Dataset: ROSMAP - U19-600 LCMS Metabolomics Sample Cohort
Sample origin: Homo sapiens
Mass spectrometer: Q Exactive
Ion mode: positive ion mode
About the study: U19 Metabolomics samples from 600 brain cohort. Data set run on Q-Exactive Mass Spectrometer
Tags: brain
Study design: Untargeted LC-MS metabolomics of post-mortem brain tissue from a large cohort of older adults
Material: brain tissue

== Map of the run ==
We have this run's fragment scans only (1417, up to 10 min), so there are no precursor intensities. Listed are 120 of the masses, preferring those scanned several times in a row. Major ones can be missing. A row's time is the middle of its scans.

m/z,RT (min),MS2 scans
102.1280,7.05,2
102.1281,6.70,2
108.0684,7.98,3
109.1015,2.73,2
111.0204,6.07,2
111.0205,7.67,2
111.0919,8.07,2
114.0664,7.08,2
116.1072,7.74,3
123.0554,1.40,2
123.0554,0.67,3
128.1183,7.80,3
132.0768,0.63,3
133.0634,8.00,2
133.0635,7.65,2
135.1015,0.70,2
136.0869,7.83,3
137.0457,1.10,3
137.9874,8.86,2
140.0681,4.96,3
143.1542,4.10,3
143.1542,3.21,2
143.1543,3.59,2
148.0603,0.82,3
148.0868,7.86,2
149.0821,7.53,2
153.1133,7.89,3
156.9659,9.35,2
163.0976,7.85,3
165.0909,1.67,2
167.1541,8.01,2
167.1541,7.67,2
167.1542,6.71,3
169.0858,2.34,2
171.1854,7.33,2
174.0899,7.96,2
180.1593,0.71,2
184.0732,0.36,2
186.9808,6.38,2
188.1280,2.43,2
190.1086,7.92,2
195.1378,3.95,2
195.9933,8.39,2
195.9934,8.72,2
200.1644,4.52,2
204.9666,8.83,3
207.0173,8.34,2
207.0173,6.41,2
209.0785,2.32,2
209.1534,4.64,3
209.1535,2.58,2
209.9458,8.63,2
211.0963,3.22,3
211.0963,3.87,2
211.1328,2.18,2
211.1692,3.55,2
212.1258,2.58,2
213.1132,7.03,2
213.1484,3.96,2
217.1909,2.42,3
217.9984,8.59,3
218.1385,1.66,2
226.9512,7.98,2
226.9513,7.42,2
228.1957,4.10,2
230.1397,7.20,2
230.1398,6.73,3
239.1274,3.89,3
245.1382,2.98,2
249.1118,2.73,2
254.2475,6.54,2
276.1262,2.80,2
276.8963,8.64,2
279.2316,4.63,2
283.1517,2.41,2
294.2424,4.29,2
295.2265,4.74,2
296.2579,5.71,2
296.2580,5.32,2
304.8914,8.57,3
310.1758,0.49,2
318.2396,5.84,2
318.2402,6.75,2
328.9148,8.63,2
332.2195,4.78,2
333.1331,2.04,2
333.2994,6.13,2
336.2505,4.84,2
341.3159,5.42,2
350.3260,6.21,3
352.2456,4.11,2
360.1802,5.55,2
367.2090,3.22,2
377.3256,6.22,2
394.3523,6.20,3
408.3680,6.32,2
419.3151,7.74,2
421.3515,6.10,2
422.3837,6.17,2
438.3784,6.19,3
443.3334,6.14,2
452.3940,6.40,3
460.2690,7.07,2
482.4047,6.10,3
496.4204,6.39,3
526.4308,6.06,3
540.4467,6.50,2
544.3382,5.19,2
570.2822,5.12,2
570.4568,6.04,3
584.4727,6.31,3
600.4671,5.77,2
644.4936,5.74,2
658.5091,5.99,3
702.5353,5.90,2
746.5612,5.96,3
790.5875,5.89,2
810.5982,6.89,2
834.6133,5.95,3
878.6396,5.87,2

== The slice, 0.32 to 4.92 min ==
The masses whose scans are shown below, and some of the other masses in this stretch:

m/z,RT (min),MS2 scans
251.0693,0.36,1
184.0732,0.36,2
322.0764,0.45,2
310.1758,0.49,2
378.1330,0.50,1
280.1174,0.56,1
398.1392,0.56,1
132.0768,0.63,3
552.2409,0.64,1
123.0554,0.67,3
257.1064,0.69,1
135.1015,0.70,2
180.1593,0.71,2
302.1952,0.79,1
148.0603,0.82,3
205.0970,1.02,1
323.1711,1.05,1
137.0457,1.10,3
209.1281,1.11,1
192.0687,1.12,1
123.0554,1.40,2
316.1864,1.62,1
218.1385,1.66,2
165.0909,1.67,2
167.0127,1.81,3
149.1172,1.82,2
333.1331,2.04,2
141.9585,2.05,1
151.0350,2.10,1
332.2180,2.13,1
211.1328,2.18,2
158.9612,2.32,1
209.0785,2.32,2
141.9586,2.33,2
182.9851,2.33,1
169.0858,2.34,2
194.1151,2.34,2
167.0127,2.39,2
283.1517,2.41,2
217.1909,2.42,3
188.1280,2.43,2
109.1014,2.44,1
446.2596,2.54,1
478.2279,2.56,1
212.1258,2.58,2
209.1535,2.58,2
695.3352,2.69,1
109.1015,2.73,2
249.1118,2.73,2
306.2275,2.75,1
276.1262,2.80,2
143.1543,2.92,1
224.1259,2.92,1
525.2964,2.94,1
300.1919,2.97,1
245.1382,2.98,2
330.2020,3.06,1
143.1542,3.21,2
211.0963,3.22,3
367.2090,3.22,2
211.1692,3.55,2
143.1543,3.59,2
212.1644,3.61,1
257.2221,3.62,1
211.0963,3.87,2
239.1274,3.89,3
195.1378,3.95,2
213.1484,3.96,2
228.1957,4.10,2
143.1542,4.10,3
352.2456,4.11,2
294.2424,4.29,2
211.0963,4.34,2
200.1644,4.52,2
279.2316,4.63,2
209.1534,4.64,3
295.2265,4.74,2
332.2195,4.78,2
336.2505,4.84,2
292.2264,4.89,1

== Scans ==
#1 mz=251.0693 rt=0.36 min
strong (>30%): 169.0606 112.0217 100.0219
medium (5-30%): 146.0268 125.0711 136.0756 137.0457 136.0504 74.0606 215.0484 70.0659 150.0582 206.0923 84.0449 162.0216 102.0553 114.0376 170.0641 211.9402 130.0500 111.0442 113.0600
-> Likely formula C8H14N2O5S ([M+H]+, ion C8H15N2O5S+). A better scan would help confirm this.
Fragment ions: 215.0484 C8H11N2O3S+ (loss of 2 H2O); 169.0606 C7H9N2O3+; 162.0216 C5H8NO3S+ (loss of C3H7NO2); 150.0582 C5H12NO2S+ (loss of C3H3NO3); 146.0268 C5H8NO2S+ (loss of C3H7NO3); 136.0756 C8H10NO+; 130.0500 C5H8NO3+ (loss of C3H7NO2S); 125.0711 C6H9N2O+ (loss of C2H6O4S); 114.0376 C5H8NS+ (loss of C3H7NO5); 113.0600 C6H9O2+ (loss of C2H6N2O3S); 112.0217 C5H6NS+ (loss of C3H9NO5); 111.0442 C6H7O2+ (loss of C2H8N2O3S); 102.0553 C4H8NO2+ (loss of C4H7NO3S); 100.0219 C4H6NS+ (loss of C4H9NO5); 84.0449 C4H6NO+ (loss of C4H9NO4S); 74.0606 C3H8NO+ (loss of C5H7NO4S); 70.0659 C4H8N+ (loss of C4H7NO5S)

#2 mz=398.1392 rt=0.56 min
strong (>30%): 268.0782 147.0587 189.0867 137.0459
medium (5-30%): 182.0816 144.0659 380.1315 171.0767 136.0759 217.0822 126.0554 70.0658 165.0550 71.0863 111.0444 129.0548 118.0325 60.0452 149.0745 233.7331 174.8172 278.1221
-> Fragments with one fitting formula: 171.0767 C7H11N2O3+, 144.0659 C6H10NO3+, 137.0459 C5H5N4O+, 136.0759 C8H10NO+, 129.0548 C6H9O3+, 126.0554 C6H8NO2+, 111.0444 C6H7O2+. Often a marker: 136.0759 (tyrosine immonium); isomers are possible.

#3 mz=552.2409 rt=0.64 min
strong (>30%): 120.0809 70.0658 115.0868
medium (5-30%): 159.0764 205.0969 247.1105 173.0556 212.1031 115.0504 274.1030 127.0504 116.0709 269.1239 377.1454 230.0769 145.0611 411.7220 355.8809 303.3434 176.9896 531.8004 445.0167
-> Fragments with one fitting formula: 173.0556 C6H9N2O4+, 159.0764 C6H11N2O3+, 145.0611 C5H9N2O3+, 127.0504 C5H7N2O2+, 120.0809 C8H10N+, 116.0709 C5H10NO2+, 115.0868 C5H11N2O+, 115.0504 C4H7N2O2+. Often a marker: 120.0809 (phenylalanine immonium); isomers are possible.

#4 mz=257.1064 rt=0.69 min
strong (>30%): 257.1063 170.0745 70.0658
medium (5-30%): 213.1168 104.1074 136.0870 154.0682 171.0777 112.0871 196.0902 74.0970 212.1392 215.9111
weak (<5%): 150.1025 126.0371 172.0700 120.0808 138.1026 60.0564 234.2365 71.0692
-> Mass differences fit CO2 to 213.1168. Fragments with one fitting formula: 150.1025 C8H12N3+, 136.0870 C7H10N3+, 112.0871 C5H10N3+, 104.1074 C5H14NO+, 74.0970 C4H12N+. Often a marker: 104.1074 (choline); isomers are possible.

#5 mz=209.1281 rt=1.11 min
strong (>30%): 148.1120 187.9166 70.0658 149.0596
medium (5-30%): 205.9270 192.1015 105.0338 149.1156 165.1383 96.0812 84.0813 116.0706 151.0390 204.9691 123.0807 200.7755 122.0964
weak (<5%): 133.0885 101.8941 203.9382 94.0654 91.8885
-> Best ion formula, uncertain: C11H17N2O2+.
Fragment ions: 192.1015 C11H14NO2+ (loss of NH3); 165.1383 C10H17N2+ (loss of CO2); 149.0596 C9H9O2+ (loss of C2H8N2); 148.1120 C10H14N+ (loss of CH3NO2); 123.0807 C8H11O+ (loss of C3H6N2O); 122.0964 C8H12N+ (loss of C3H5NO2); 116.0706 C5H10NO2+ (loss of C6H7N); 105.0338 C7H5O+ (loss of C4H12N2O); 96.0812 C6H10N+ (loss of C5H7NO2); 94.0654 C6H8N+ (loss of C5H9NO2); 84.0813 C5H10N+ (loss of C6H7NO2); 70.0658 C4H8N+ (loss of C7H9NO2)

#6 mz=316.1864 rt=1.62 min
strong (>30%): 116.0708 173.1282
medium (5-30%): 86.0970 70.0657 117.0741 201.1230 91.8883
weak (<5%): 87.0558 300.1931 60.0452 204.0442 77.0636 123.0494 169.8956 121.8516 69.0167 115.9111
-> Likely formula C14H25N3O5 ([M+H]+, ion C14H26N3O5+). Class: Carboxylic acids and derivatives.
Candidates for C14H25N3O5 [M+H]+, with the chance of each: Ser-Ile-Pro, CCC(C)C(NC(=O)C(N)CO)C(=O)N1CCCC1C(=O)O: 0.22; Ser-Leu-Pro, CC(C)CC(NC(=O)C(N)CO)C(=O)N1CCCC1C(=O)O: 0.17; not listed: 0.61
Fragment ions: 201.1230 C9H17N2O3+ (loss of C5H9NO2); 173.1282 C8H17N2O2+ (loss of C6H9NO3); 116.0708 C5H10NO2+; 87.0558 C3H7N2O+; 86.0970 C5H12N+; 70.0657 C4H8N+; 60.0452 C2H6NO+

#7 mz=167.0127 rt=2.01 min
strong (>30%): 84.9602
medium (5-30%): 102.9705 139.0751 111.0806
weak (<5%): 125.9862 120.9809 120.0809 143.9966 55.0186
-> Likely inorganic or metal-containing ion.

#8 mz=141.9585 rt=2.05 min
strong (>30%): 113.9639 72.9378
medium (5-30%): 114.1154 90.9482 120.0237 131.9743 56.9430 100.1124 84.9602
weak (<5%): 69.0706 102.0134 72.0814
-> Likely inorganic or metal-containing ion.

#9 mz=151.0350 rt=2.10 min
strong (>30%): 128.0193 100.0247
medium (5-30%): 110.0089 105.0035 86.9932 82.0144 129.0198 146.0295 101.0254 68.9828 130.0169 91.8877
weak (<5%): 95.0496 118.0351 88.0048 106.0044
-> Probably not a sample metabolite as such: magnesium adduct ion, MgC5H7N2O2+.

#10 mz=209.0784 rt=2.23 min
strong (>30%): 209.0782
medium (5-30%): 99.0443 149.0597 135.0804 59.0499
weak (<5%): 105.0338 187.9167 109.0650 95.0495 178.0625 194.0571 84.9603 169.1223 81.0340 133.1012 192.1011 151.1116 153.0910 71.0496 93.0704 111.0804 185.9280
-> Likely formula C9H14O4 ([M+Na]+, ion C9H14NaO4+). A better scan would help confirm this.
Fragment ions: 209.0782 C9H14NaO4+ (precursor); 149.0597 C9H9O2+; 135.0804 C9H11O+; 111.0804 C7H11O+ (loss of C2H3NaO3); 109.0650 C7H9O+ (loss of C2H5NaO3); 105.0338 C7H5O+; 99.0443 C5H7O2+ (loss of C4H7NaO2); 95.0495 C6H7O+ (loss of C3H7NaO3); 93.0704 C7H9+ (loss of C2H5NaO4); 81.0340 C5H5O+ (loss of C4H9NaO3); 71.0496 C4H7O+ (loss of C5H7NaO3); 59.0499 C3H7O+ (loss of C6H7NaO3)

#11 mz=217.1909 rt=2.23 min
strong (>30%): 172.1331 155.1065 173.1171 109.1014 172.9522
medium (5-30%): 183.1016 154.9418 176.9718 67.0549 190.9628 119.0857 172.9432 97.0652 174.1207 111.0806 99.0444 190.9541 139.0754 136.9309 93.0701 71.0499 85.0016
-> Best ion formula, uncertain: C11H25N2O2+. Some main peaks are unassigned, so the spectrum may be mixed.

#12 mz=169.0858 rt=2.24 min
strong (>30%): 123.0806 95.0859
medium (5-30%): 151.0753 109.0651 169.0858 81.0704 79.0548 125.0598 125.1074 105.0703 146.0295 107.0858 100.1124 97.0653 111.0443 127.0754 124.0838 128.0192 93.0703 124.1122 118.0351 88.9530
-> Likely formula C9H12O3 ([M+H]+, ion C9H13O3+).
Fragment ions: 169.0858 C9H13O3+ (precursor); 151.0753 C9H11O2+ (loss of H2O); 127.0754 C7H11O2+ (loss of C2H2O); 125.0598 C7H9O2+ (loss of C2H4O); 123.0806 C8H11O+ (loss of CH2O2); 111.0443 C6H7O2+ (loss of C3H6O); 109.0651 C7H9O+ (loss of C2H4O2); 107.0858 C8H11+ (loss of CH2O3); 105.0703 C8H9+ (loss of CH2O2 + H2O); 97.0653 C6H9O+ (loss of C3H4O2); 95.0859 C7H11+ (loss of C2H2O3); 93.0703 C7H9+ (loss of C2H4O3); 81.0704 C6H9+ (loss of C3H4O3); 79.0548 C6H7+ (loss of C3H6O3)

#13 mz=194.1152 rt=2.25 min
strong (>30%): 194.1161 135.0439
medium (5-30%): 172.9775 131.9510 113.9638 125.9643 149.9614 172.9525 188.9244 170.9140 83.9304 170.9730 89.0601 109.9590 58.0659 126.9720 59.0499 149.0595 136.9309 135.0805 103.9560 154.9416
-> Likely inorganic or metal-containing ion. A better scan would help confirm this.

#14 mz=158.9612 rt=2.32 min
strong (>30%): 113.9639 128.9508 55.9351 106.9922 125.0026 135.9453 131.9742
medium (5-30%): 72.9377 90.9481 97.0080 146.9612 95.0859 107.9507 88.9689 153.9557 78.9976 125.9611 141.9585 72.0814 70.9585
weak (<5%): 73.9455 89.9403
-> Likely inorganic or metal-containing ion.

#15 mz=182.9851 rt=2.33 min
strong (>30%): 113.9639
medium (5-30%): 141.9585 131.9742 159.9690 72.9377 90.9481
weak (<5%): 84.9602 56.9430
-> Likely inorganic or metal-containing ion.

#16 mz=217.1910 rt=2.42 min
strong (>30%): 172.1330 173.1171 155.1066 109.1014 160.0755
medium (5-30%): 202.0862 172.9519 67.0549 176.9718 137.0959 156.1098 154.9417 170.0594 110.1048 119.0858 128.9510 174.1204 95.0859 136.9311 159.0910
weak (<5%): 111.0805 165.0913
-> Best ion formula, uncertain: C11H25N2O2+. Another ion of the same compound would help confirm this. Some main peaks are unassigned, so the spectrum may be mixed.

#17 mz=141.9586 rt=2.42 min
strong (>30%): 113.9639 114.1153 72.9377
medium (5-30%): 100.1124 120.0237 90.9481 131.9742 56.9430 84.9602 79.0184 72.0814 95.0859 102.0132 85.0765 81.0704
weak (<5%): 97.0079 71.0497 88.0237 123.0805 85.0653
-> Likely inorganic or metal-containing ion.

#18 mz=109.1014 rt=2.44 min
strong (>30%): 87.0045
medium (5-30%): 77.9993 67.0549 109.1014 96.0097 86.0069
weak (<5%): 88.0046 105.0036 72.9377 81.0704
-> The ion is C8H13+. A better scan would help confirm this. Some main peaks are unassigned, so the spectrum may be mixed.

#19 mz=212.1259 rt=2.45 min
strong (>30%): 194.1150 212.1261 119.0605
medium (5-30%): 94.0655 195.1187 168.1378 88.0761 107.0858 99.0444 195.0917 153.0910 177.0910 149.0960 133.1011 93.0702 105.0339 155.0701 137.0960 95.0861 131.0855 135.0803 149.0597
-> Mass differences fit H2O to 194.1150, CO2 to 168.1378. Fragments with one fitting formula: 88.0761 C4H10NO+.

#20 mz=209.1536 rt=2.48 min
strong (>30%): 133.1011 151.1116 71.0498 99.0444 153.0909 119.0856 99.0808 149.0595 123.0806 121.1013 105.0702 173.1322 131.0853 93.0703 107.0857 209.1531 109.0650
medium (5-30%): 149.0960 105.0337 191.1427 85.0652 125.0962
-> Mass differences fit H2O to 191.1427, 2 H2O to 173.1322, C4H8 to 153.0909. Fragments with one fitting formula: 151.1116 C10H15O+, 149.0960 C10H13O+, 133.1011 C10H13+, 125.0962 C8H13O+, 123.0806 C8H11O+, 121.1013 C9H13+, 119.0856 C9H11+, 109.0650 C7H9O+, 107.0857 C8H11+, 105.0702 C8H9+, 99.0808 C6H11O+, 99.0444 C5H7O2+, 93.0703 C7H9+, 85.0652 C5H9O+.

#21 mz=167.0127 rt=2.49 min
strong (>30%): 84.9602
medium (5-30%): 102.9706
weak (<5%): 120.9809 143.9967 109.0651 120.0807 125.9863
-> Likely inorganic or metal-containing ion.

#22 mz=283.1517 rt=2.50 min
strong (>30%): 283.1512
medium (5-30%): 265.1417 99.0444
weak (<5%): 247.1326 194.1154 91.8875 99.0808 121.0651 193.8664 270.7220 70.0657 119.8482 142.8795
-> Likely formula C13H24O5 ([M+Na]+, ion C13H24NaO5+). A better scan would help confirm this.
Fragment ions: 283.1512 C13H24NaO5+ (precursor); 265.1417 C13H22NaO4+ (loss of H2O); 121.0651 C8H9O+; 99.0808 C6H11O+ (loss of C7H13NaO4); 99.0444 C5H7O2+ (loss of C8H17NaO3)

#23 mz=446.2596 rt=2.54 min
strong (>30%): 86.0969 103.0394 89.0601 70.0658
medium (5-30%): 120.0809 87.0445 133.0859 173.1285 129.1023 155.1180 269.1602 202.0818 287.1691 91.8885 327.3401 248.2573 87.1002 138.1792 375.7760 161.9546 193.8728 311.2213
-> Likely formula C19H35N5O7 ([M+H]+, ion C19H36N5O7+).
Fragment ions: 269.1602 C11H25O7+ (loss of C8H11N5); 202.0818 C7H12N3O4+; 173.1285 C8H17N2O2+; 155.1180 C8H15N2O+; 133.0859 C6H13O3+; 129.1023 C6H13N2O+; 120.0809 C8H10N+; 103.0394 C4H7O3+; 89.0601 C4H9O2+; 87.0445 C4H7O2+; 86.0969 C5H12N+; 70.0658 C4H8N+

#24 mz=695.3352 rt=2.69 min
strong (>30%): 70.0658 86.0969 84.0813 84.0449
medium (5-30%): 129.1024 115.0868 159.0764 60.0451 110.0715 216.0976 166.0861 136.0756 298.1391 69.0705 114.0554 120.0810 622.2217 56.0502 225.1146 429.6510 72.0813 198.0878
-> Fragments with one fitting formula: 159.0764 C6H11N2O3+, 136.0756 C8H10NO+, 129.1024 C6H13N2O+, 120.0810 C8H10N+, 115.0868 C5H11N2O+, 114.0554 C5H8NO2+, 110.0715 C5H8N3+, 86.0969 C5H12N+, 84.0813 C5H10N+, 84.0449 C4H6NO+, 72.0813 C4H10N+. Often a marker: 86.0969 (leucine or isoleucine immonium), 84.0813 (lysine or pipecolate immonium), 84.0449 (glutamate or glutamine fragment); isomers are possible.

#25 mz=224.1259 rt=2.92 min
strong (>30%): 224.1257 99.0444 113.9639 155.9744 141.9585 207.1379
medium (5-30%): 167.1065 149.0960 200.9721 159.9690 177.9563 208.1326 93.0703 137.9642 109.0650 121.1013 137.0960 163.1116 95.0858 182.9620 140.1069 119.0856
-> Best ion formula, uncertain: C10H19NNaO3+. Another ion of the same compound would help confirm this.

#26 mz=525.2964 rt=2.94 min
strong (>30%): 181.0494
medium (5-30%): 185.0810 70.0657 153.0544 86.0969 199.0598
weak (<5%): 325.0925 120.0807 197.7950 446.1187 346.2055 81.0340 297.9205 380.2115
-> Fragments with one fitting formula: 153.0544 C8H9O3+, 86.0969 C5H12N+, 70.0657 C4H8N+.

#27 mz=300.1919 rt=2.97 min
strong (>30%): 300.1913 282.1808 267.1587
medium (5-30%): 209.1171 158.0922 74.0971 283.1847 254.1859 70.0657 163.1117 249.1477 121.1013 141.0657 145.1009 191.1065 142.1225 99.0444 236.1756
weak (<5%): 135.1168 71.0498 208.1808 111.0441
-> Best ion formula, uncertain: C14H26N3O4+. A better scan would help confirm this.
Fragment ions: 300.1913 C14H26N3O4+ (precursor); 282.1808 C14H24N3O3+ (loss of H2O); 267.1587 C13H21N3O3+•; 254.1859 C13H24N3O2+ (loss of CH2O2); 249.1477 C13H19N3O2+•; 236.1756 C13H22N3O+ (loss of CH2O2 + H2O); 209.1171 C12H17O3+ (loss of C2H9N3O); 208.1808 C12H22N3+ (loss of C2H4O4); 191.1065 C12H15O2+; 163.1117 C11H15O+ (loss of C3H11N3O3); 158.0922 C6H12N3O2+ (loss of C8H14O2); 145.1009 C11H13+; 142.1225 C8H16NO+ (loss of C6H10N2O3); 141.0657 C6H9N2O2+ (loss of C8H17NO2); 135.1168 C10H15+ (loss of C4H11N3O4); 121.1013 C9H13+ (loss of C5H13N3O4); 111.0441 C6H7O2+ (loss of C8H19N3O2); 99.0444 C5H7O2+; 74.0971 C4H12N+; 71.0498 C4H7O+; 70.0657 C4H8N+

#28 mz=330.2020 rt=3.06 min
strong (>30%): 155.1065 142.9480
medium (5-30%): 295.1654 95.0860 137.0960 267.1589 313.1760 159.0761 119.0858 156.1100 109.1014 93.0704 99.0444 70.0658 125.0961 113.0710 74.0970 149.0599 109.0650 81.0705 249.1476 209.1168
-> Likely formula C15H27N3O5 ([M+H]+, ion C15H28N3O5+).
Candidates for C15H27N3O5 [M+H]+, with the chance of each: 5-(carbamoylamino)-2-(8-oxononanoylamino)pentanoic acid, CC(=O)CCCCCCC(=O)NC(CCCNC(N)=O)C(=O)O: 0.44; not listed: 0.56
Fragment ions: 313.1760 C15H25N2O5+ (loss of NH3); 295.1654 C15H23N2O4+ (loss of H2O + NH3); 209.1168 C12H17O3+ (loss of C3H11N3O2); 159.0761 C6H11N2O3+ (loss of C9H17NO2); 155.1065 C9H15O2+ (loss of C6H13N3O3); 149.0599 C9H9O2+; 137.0960 C9H13O+ (loss of C6H15N3O4); 125.0961 C8H13O+; 119.0858 C9H11+; 113.0710 C5H9N2O+; 109.1014 C8H13+; 109.0650 C7H9O+; 99.0444 C5H7O2+; 95.0860 C7H11+; 93.0704 C7H9+; 81.0705 C6H9+; 74.0970 C4H12N+; 70.0658 C4H8N+

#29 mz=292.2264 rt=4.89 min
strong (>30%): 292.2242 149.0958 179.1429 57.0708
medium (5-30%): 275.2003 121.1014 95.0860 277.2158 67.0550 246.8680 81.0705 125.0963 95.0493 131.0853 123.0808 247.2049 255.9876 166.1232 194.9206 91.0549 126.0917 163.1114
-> Mass differences fit NH3 to 275.2003, CH3NO to 247.2049. Fragments with one fitting formula: 166.1232 C10H16NO+, 131.0853 C10H11+, 126.0917 C7H12NO+, 125.0963 C8H13O+, 123.0808 C8H11O+, 121.1014 C9H13+, 95.0860 C7H11+, 95.0493 C6H7O+, 91.0549 C7H7+. Often a marker: 91.0549 (benzyl or tropylium); isomers are possible.

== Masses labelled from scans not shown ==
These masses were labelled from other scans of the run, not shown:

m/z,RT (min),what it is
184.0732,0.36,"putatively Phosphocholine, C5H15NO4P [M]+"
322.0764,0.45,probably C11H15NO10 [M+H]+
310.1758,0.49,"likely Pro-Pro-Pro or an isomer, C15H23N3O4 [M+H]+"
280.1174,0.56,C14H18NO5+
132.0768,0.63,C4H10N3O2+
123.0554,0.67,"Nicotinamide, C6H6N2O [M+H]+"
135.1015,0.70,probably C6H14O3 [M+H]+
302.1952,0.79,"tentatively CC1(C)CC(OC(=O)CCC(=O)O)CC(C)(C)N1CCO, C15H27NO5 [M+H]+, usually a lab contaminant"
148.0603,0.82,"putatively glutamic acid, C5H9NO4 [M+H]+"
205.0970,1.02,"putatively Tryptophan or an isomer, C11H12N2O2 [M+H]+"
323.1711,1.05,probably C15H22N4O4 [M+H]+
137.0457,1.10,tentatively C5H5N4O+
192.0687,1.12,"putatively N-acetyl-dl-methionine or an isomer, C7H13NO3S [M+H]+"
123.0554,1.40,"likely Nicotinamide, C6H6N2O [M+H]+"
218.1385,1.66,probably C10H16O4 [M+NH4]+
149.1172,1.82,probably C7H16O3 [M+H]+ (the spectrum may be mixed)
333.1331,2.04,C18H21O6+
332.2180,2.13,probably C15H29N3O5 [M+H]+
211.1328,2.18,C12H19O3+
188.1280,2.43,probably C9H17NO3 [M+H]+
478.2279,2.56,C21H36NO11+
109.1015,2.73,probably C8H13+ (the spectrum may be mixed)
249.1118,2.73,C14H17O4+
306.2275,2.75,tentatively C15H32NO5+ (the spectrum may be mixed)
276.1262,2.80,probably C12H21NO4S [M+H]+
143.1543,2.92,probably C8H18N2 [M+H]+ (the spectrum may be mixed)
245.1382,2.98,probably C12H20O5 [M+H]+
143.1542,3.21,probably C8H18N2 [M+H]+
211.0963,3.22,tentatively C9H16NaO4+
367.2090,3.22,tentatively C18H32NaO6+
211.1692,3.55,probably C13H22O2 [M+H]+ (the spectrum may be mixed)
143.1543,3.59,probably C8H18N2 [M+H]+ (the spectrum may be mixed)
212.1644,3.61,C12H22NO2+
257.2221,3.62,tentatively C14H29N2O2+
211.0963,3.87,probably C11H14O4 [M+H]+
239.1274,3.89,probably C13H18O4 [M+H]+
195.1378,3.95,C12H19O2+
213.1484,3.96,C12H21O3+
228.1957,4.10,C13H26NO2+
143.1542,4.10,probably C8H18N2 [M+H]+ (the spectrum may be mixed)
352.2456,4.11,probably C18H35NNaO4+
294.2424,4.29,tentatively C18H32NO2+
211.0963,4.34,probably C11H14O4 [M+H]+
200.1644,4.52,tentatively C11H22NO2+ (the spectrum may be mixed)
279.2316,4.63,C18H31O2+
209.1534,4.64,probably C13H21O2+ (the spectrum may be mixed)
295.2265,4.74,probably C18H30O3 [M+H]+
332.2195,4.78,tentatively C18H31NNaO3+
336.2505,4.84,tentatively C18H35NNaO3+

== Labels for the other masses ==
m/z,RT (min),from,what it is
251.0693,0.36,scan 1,probably C8H14N2O5S [M+H]+
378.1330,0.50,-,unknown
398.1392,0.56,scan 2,unknown
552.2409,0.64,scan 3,unknown
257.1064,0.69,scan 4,unknown
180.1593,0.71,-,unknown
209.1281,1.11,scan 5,tentatively C11H17N2O2+
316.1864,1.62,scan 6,probably C14H25N3O5 [M+H]+
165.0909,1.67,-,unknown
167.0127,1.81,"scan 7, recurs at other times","probably an inorganic or metal-containing ion (perhaps background, or a peak's tail)"
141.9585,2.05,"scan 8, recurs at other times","probably an inorganic or metal-containing ion (perhaps background, or a peak's tail)"
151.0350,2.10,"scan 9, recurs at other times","probably a magnesium adduct ion (perhaps background, or a peak's tail)"
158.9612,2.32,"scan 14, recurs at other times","probably an inorganic or metal-containing ion (perhaps background, or a peak's tail)"
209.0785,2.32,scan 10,probably C9H14O4 [M+Na]+
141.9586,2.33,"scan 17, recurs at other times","probably an inorganic or metal-containing ion (perhaps background, or a peak's tail)"
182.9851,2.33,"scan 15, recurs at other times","probably an inorganic or metal-containing ion (perhaps background, or a peak's tail)"
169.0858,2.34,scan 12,probably C9H12O3 [M+H]+
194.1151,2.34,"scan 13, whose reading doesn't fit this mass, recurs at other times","unknown (perhaps background, or a peak's tail)"
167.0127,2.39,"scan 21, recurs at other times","probably an inorganic or metal-containing ion (perhaps background, or a peak's tail)"
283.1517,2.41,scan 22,probably C13H24O5 [M+Na]+
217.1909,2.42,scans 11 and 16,tentatively C11H25N2O2+ (the spectrum may be mixed)
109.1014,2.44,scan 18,probably C8H13+ (the spectrum may be mixed)
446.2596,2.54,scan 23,probably C19H35N5O7 [M+H]+
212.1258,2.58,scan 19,unknown
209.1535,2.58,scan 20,unknown
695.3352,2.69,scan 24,unknown
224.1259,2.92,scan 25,tentatively C10H19NNaO3+
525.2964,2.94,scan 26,unknown
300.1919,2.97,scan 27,tentatively C14H26N3O4+
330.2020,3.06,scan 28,probably C15H27N3O5 [M+H]+
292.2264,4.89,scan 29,unknown